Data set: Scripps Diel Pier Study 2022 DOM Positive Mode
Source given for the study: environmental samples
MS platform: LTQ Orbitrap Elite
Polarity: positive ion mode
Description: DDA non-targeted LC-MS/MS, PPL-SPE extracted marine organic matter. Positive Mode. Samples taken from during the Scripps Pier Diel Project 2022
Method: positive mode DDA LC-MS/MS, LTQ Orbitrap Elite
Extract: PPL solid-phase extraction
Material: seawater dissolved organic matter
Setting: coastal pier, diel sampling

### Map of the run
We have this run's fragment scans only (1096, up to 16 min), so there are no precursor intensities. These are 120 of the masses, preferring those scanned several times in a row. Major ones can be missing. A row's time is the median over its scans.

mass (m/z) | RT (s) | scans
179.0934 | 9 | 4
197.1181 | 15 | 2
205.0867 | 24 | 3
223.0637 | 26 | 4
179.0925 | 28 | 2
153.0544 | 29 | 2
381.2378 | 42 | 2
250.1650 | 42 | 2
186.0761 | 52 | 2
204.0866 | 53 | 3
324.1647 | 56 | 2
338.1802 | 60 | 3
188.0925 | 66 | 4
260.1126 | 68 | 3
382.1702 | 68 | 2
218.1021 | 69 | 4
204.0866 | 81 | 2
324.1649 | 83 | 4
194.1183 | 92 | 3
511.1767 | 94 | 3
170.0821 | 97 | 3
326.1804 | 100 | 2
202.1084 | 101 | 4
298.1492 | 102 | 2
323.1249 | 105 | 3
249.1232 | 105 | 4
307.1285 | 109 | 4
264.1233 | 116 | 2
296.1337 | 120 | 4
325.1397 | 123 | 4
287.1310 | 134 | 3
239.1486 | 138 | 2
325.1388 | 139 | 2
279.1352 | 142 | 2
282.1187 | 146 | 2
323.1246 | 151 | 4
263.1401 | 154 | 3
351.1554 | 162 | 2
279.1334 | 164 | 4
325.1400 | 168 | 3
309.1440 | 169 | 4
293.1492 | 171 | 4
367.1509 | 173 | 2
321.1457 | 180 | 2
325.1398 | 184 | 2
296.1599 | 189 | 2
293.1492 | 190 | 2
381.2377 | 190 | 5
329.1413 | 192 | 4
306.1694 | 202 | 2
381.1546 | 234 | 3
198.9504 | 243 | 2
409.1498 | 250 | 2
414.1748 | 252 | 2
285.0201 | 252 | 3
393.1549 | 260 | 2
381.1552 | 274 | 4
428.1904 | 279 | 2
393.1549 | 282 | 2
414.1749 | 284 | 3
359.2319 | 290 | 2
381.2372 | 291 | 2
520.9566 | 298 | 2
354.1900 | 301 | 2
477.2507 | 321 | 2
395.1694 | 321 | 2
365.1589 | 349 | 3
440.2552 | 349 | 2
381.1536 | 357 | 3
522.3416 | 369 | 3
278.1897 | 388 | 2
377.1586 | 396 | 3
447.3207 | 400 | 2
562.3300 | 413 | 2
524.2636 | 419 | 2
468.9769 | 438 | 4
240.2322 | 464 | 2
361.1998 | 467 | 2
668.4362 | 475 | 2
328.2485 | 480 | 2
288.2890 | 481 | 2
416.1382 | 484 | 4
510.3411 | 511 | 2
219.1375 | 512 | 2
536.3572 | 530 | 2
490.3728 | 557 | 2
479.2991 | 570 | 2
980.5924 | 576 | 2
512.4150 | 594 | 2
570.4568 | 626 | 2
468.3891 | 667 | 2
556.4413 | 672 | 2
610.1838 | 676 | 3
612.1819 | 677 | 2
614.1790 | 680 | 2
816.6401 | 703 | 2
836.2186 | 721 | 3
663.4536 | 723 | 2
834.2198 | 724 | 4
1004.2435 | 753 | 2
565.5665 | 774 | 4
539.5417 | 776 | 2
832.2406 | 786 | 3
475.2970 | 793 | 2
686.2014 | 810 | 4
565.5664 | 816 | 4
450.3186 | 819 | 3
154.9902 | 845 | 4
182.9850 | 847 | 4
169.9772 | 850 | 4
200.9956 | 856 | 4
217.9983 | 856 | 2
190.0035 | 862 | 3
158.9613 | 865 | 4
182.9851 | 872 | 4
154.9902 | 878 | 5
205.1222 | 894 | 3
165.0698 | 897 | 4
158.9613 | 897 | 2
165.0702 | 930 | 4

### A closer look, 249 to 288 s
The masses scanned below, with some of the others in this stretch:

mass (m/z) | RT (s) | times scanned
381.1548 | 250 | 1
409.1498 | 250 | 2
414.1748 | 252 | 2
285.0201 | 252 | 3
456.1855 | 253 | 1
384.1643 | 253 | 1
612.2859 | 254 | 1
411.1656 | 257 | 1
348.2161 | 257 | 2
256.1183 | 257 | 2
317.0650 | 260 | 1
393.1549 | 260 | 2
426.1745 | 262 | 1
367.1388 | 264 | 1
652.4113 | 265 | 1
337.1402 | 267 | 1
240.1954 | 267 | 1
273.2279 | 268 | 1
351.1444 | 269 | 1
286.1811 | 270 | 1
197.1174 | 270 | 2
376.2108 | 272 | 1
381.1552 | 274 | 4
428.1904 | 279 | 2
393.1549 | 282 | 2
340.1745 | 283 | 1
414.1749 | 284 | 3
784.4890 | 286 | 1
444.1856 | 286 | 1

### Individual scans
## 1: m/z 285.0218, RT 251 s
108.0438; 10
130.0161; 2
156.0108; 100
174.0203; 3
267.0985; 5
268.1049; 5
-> [M+H]+ of C10H9ClN4O2S; a weak lead is Sulfachloropyridazine, Nc1ccc(S(=O)(=O)Nc2ccc(Cl)nn2)cc1 or something close to it. Class: Benzene and substituted derivatives. A better scan would help confirm this.
Candidates for C10H9ClN4O2S [M+H]+, with the chance of each:
  Sulfachloropyridazine, Nc1ccc(S(=O)(=O)Nc2ccc(Cl)nn2)cc1, p=0.42
  Sulfaclozine, Nc1ccc(S(=O)(=O)Nc2cncc(Cl)n2)cc1, p=0.13
  not listed, p=0.45
Peak assignments:
  108.0438 = C6H6NO+ (C4H4ClN3OS lost)
  156.0108 = C6H6NO2S+ (C4H4ClN3 lost)

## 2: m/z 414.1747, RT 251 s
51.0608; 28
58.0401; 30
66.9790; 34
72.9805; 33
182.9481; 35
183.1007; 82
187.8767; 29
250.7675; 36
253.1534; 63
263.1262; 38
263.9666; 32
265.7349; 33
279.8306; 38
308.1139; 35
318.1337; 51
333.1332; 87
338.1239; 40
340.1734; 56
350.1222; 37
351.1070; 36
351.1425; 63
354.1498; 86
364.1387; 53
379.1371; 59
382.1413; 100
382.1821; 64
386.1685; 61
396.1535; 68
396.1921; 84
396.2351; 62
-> Ion formula probably C19H28NO9+. A better scan would help confirm this.

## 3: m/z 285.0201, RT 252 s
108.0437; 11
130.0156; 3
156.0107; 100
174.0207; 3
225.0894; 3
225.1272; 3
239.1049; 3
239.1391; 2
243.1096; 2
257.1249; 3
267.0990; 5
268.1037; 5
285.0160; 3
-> [M+H]+ of C10H9ClN4O2S; a weak lead is Sulfachloropyridazine, Nc1ccc(S(=O)(=O)Nc2ccc(Cl)nn2)cc1 or something close to it. Class: Benzene and substituted derivatives. A better scan would help confirm this.
Candidates for C10H9ClN4O2S [M+H]+, with the chance of each:
  Sulfachloropyridazine, Nc1ccc(S(=O)(=O)Nc2ccc(Cl)nn2)cc1, p=0.47
  Sulfaclozine, Nc1ccc(S(=O)(=O)Nc2cncc(Cl)n2)cc1, p=0.15
  not listed, p=0.38
Peak assignments:
  108.0437 = C6H6NO+ (C4H4ClN3OS lost)
  156.0107 = C6H6NO2S+ (C4H4ClN3 lost)

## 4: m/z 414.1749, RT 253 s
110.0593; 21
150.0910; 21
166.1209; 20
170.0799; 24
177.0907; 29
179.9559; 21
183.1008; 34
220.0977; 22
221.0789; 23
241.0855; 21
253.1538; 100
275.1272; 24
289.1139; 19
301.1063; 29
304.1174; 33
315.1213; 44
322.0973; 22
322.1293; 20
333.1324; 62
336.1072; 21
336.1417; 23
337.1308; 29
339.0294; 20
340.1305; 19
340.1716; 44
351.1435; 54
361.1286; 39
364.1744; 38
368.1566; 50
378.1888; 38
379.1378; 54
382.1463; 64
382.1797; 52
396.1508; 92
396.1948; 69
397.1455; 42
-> Ion formula probably C19H28NO9+.

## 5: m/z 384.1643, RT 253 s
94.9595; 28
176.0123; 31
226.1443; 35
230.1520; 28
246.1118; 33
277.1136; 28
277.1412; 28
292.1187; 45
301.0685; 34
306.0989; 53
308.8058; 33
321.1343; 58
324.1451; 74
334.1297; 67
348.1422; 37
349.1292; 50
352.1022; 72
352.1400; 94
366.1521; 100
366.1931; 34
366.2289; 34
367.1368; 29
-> Ion formula probably C18H26NO8+. This spectrum alone may not be enough to confirm it.

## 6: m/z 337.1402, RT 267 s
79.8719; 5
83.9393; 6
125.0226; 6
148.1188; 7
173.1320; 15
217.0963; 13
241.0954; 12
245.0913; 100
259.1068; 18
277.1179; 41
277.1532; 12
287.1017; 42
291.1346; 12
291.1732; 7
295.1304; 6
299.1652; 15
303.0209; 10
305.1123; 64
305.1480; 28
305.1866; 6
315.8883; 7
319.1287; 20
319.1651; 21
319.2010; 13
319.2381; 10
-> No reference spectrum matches. Candidate ion formulas, none certain: C16H21N2O6+, score 0.39. Mass differences fit H2O to 319.1287, CH4O to 305.1123, CH2O2 to 291.1346, C2H4O2 to 277.1179. By mass alone: 173.1320 C13H17+, 125.0226 C6H5O3+.

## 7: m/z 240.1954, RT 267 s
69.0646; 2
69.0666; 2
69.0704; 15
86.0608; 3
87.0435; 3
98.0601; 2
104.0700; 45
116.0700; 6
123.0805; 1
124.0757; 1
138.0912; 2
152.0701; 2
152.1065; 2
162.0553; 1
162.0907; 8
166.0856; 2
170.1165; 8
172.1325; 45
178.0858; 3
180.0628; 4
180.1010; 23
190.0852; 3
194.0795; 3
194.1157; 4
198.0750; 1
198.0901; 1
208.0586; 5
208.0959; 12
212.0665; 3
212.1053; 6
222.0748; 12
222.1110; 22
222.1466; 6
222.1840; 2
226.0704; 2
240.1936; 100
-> The ion is C14H26NO2+. A better scan would help confirm this.
Peak assignments:
  69.0704 = C5H9+ (C9H17NO2 lost)
  87.0435 = C4H7O2+ (C10H19N lost)
  104.0700 = C4H10NO2+ (C10H16 lost)
  116.0700 = C5H10NO2+ (C9H16 lost)
  138.0912 = C8H12NO+ (C6H14O lost)
  152.1065 = C9H14NO+ (C5H12O lost)
  170.1165 = C9H16NO2+ (C5H10 lost)
  172.1325 = C9H18NO2+ (C5H8 lost)
  222.1840 = C14H24NO+ (H2O lost)
  240.1936 = C14H26NO2+ (precursor)

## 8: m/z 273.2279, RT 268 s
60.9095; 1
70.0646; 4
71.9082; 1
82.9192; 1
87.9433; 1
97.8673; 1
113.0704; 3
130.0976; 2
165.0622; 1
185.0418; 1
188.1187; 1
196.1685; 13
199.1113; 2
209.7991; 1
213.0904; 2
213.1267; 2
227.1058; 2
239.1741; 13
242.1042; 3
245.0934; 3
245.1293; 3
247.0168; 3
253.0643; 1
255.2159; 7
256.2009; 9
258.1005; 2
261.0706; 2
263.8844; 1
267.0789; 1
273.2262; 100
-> The ion is C13H29N4O2+.
Candidates for C13H28N4O2 [M+H]+, with the chance of each:
  CCCCCCCNC(CCCNC(=N)N)C(=O)O, p=0.33
  CCCCCC(C)NC(CCCNC(=N)N)C(=O)O, p=0.11
  not listed, p=0.56
Peak assignments:
  70.0646 = C4H8N+
  113.0704 = C5H9N2O+ (C8H20N2O lost)
  130.0976 = C5H12N3O+ (C8H17NO lost)
  196.1685 = C12H22NO+ (CH7N3O lost)
  255.2159 = C13H27N4O+ (H2O lost)
  256.2009 = C13H26N3O2+ (NH3 lost)
  273.2262 = C13H29N4O2+ (precursor)

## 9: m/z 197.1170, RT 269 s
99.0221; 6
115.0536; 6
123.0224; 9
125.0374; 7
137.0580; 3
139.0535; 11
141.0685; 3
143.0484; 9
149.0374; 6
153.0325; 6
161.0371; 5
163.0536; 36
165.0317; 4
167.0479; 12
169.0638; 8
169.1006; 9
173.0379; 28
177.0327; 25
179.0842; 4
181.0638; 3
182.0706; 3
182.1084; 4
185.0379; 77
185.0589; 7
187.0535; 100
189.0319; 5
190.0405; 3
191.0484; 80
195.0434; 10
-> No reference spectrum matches. Formula: undetermined.

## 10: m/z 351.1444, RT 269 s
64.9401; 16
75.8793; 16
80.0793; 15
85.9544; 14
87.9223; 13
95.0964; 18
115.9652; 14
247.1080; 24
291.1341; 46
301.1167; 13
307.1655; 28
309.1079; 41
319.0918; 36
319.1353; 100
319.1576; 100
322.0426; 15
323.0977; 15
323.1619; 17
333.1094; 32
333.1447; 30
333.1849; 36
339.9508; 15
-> Ion formula probably C18H23O7+. A better scan would help confirm this.

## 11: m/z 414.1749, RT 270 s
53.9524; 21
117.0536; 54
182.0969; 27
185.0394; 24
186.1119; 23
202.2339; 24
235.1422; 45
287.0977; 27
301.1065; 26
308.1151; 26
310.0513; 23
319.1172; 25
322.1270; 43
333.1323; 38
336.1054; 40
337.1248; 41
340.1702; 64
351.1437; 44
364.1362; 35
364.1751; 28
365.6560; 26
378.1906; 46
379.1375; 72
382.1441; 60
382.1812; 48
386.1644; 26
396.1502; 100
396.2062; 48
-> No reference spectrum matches. Formula: undetermined. Mass differences fit H2O + NH3 to 379.1375. By mass alone: 117.0536 C5H9O3+.

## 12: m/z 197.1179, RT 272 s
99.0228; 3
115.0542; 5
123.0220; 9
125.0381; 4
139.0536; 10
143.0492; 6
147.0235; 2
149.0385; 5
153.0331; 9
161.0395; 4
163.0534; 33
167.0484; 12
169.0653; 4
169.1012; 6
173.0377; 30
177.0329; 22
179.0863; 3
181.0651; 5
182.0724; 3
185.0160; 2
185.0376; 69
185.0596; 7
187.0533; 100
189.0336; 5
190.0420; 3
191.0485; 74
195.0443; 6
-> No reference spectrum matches. Formula: undetermined.

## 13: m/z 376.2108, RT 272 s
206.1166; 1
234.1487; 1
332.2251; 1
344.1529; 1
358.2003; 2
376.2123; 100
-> Ion C21H30NO5+, likely [M+H]+ of C21H29NO5; structure open.
Candidates for C21H29NO5 [M+H]+, with the chance of each:
  CCC1C2C(CCCN3C(C4CCC(=O)O4)CCC23)OC12C=C(C)C(=O)O2, p=0.46
  not listed, p=0.54
Peak assignments:
  206.1166 = C12H16NO2+ (C9H14O3 lost)
  234.1487 = C14H20NO2+ (C7H10O3 lost)
  358.2003 = C21H28NO4+ (H2O lost)
  376.2123 = C21H30NO5+ (precursor)

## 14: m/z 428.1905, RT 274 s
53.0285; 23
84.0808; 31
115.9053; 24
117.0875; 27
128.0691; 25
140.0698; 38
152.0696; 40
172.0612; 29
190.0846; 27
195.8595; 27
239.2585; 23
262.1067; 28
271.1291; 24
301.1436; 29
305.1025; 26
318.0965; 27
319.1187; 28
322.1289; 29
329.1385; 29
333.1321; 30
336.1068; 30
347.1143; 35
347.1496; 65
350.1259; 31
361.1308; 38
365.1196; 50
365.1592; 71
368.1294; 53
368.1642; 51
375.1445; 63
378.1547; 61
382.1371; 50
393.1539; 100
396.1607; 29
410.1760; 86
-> Ion formula probably C20H30NO9+.

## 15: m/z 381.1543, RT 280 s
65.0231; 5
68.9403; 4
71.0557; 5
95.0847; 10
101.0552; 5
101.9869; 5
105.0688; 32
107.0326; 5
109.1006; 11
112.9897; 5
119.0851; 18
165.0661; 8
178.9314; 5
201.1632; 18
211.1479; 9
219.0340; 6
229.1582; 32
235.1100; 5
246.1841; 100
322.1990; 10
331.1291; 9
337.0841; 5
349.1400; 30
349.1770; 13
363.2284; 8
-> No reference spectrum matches. Formula: undetermined. By mass alone: 119.0851 C9H11+, 109.1006 C8H13+, 105.0688 C8H9+, 95.0847 C7H11+.

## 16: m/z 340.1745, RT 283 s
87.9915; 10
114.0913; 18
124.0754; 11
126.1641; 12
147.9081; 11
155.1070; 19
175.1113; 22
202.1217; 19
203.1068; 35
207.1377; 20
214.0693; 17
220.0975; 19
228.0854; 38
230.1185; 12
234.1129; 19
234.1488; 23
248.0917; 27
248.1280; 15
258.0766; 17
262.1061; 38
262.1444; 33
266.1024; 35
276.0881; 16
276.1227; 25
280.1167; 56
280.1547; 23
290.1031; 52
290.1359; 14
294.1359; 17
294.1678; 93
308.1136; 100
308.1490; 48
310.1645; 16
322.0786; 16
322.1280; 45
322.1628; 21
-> Ion C17H26NO6+, likely [M+H]+ of C17H25NO6; structure open.
Peak assignments:
  114.0913 = C6H12NO+
  124.0754 = C7H10NO+
  155.1070 = C9H15O2+ (C8H11NO4 lost)
  175.1113 = C12H15O+ (C5H11NO5 lost)
  202.1217 = C13H16NO+ (C4H10O5 lost)
  203.1068 = C13H15O2+ (C4H11NO4 lost)
  207.1377 = C13H19O2+ (C4H7NO4 lost)
  214.0693 = C9H12NO5+ (C8H14O lost)
  228.0854 = C10H14NO5+ (C7H12O lost)
  234.1488 = C14H20NO2+ (C3H6O4 lost)
  248.1280 = C14H18NO3+ (C3H8O3 lost)
  262.1061 = C14H16NO4+
  276.1227 = C15H18NO4+
  280.1167 = C14H18NO5+ (C3H8O lost)
  294.1678 = C16H24NO4+ (CH2O2 lost)
  308.1490 = C16H22NO5+ (CH4O lost)
  310.1645 = C16H24NO5+ (CH2O lost)
  322.1628 = C17H24NO5+ (H2O lost)

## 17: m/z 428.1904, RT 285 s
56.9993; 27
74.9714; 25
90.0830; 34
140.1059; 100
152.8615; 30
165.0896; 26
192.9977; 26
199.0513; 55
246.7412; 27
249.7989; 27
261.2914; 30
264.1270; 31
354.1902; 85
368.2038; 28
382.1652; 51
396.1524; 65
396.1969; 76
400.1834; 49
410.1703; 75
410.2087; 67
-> Ion formula probably C20H30NO9+. A better scan would help confirm this.

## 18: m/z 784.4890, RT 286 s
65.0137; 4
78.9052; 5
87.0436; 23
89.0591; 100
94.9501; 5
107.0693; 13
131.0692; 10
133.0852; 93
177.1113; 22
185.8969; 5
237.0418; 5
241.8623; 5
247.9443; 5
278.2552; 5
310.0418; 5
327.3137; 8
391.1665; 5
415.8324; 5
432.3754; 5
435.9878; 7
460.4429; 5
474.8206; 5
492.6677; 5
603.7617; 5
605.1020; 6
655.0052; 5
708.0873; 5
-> Likely HO-PEG17-OH, OCCOCCOCCOCCOCCOCCOCCOCCOCCOCCOCCOCCOCCOCCOCCOCCOCCO (C34H70O18, [M+NH4]+).
Candidates for C34H70O18 [M+NH4]+, with the chance of each:
  HO-PEG17-OH, OCCOCCOCCOCCOCCOCCOCCOCCOCCOCCOCCOCCOCCOCCOCCOCCOCCO, p=0.84
  not listed, p=0.16
Peak assignments:
  87.0436 = C4H7O2+
  89.0591 = C4H9O2+ (piece *CCOCCO)
  107.0693 = C4H11O3+ (piece *OCCOCCO)
  131.0692 = C6H11O3+
  133.0852 = C6H13O3+ (piece *CCOCCOCCO)
  177.1113 = C8H17O4+ (piece *CCOCCOCCOCCO)

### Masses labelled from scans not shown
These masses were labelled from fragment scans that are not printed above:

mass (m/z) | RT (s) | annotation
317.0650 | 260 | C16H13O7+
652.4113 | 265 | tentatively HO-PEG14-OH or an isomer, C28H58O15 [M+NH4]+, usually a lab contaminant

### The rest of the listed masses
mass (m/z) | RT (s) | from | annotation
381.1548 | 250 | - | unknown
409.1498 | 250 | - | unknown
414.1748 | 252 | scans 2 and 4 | tentatively C19H28NO9+
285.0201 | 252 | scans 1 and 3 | tentatively Sulfachloropyridazine or an isomer, C10H9ClN4O2S [M+H]+, often an added standard
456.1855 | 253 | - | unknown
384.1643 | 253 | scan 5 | tentatively C18H26NO8+
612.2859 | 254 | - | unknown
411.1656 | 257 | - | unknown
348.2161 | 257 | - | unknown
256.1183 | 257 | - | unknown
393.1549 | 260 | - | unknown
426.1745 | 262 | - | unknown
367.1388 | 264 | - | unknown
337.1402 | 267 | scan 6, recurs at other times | unknown (perhaps background, or a peak's tail)
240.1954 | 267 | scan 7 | probably C14H26NO2+
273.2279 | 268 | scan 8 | C13H29N4O2+
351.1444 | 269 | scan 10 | tentatively C18H23O7+
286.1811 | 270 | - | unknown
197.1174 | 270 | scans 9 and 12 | unknown
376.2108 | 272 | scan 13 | probably C21H29NO5 [M+H]+
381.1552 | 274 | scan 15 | unknown
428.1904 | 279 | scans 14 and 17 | tentatively C20H30NO9+
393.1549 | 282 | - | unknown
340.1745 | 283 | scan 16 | probably C17H25NO6 [M+H]+
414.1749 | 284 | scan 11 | unknown
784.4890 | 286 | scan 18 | likely HO-PEG17-OH, C34H70O18 [M+NH4]+, usually a lab contaminant
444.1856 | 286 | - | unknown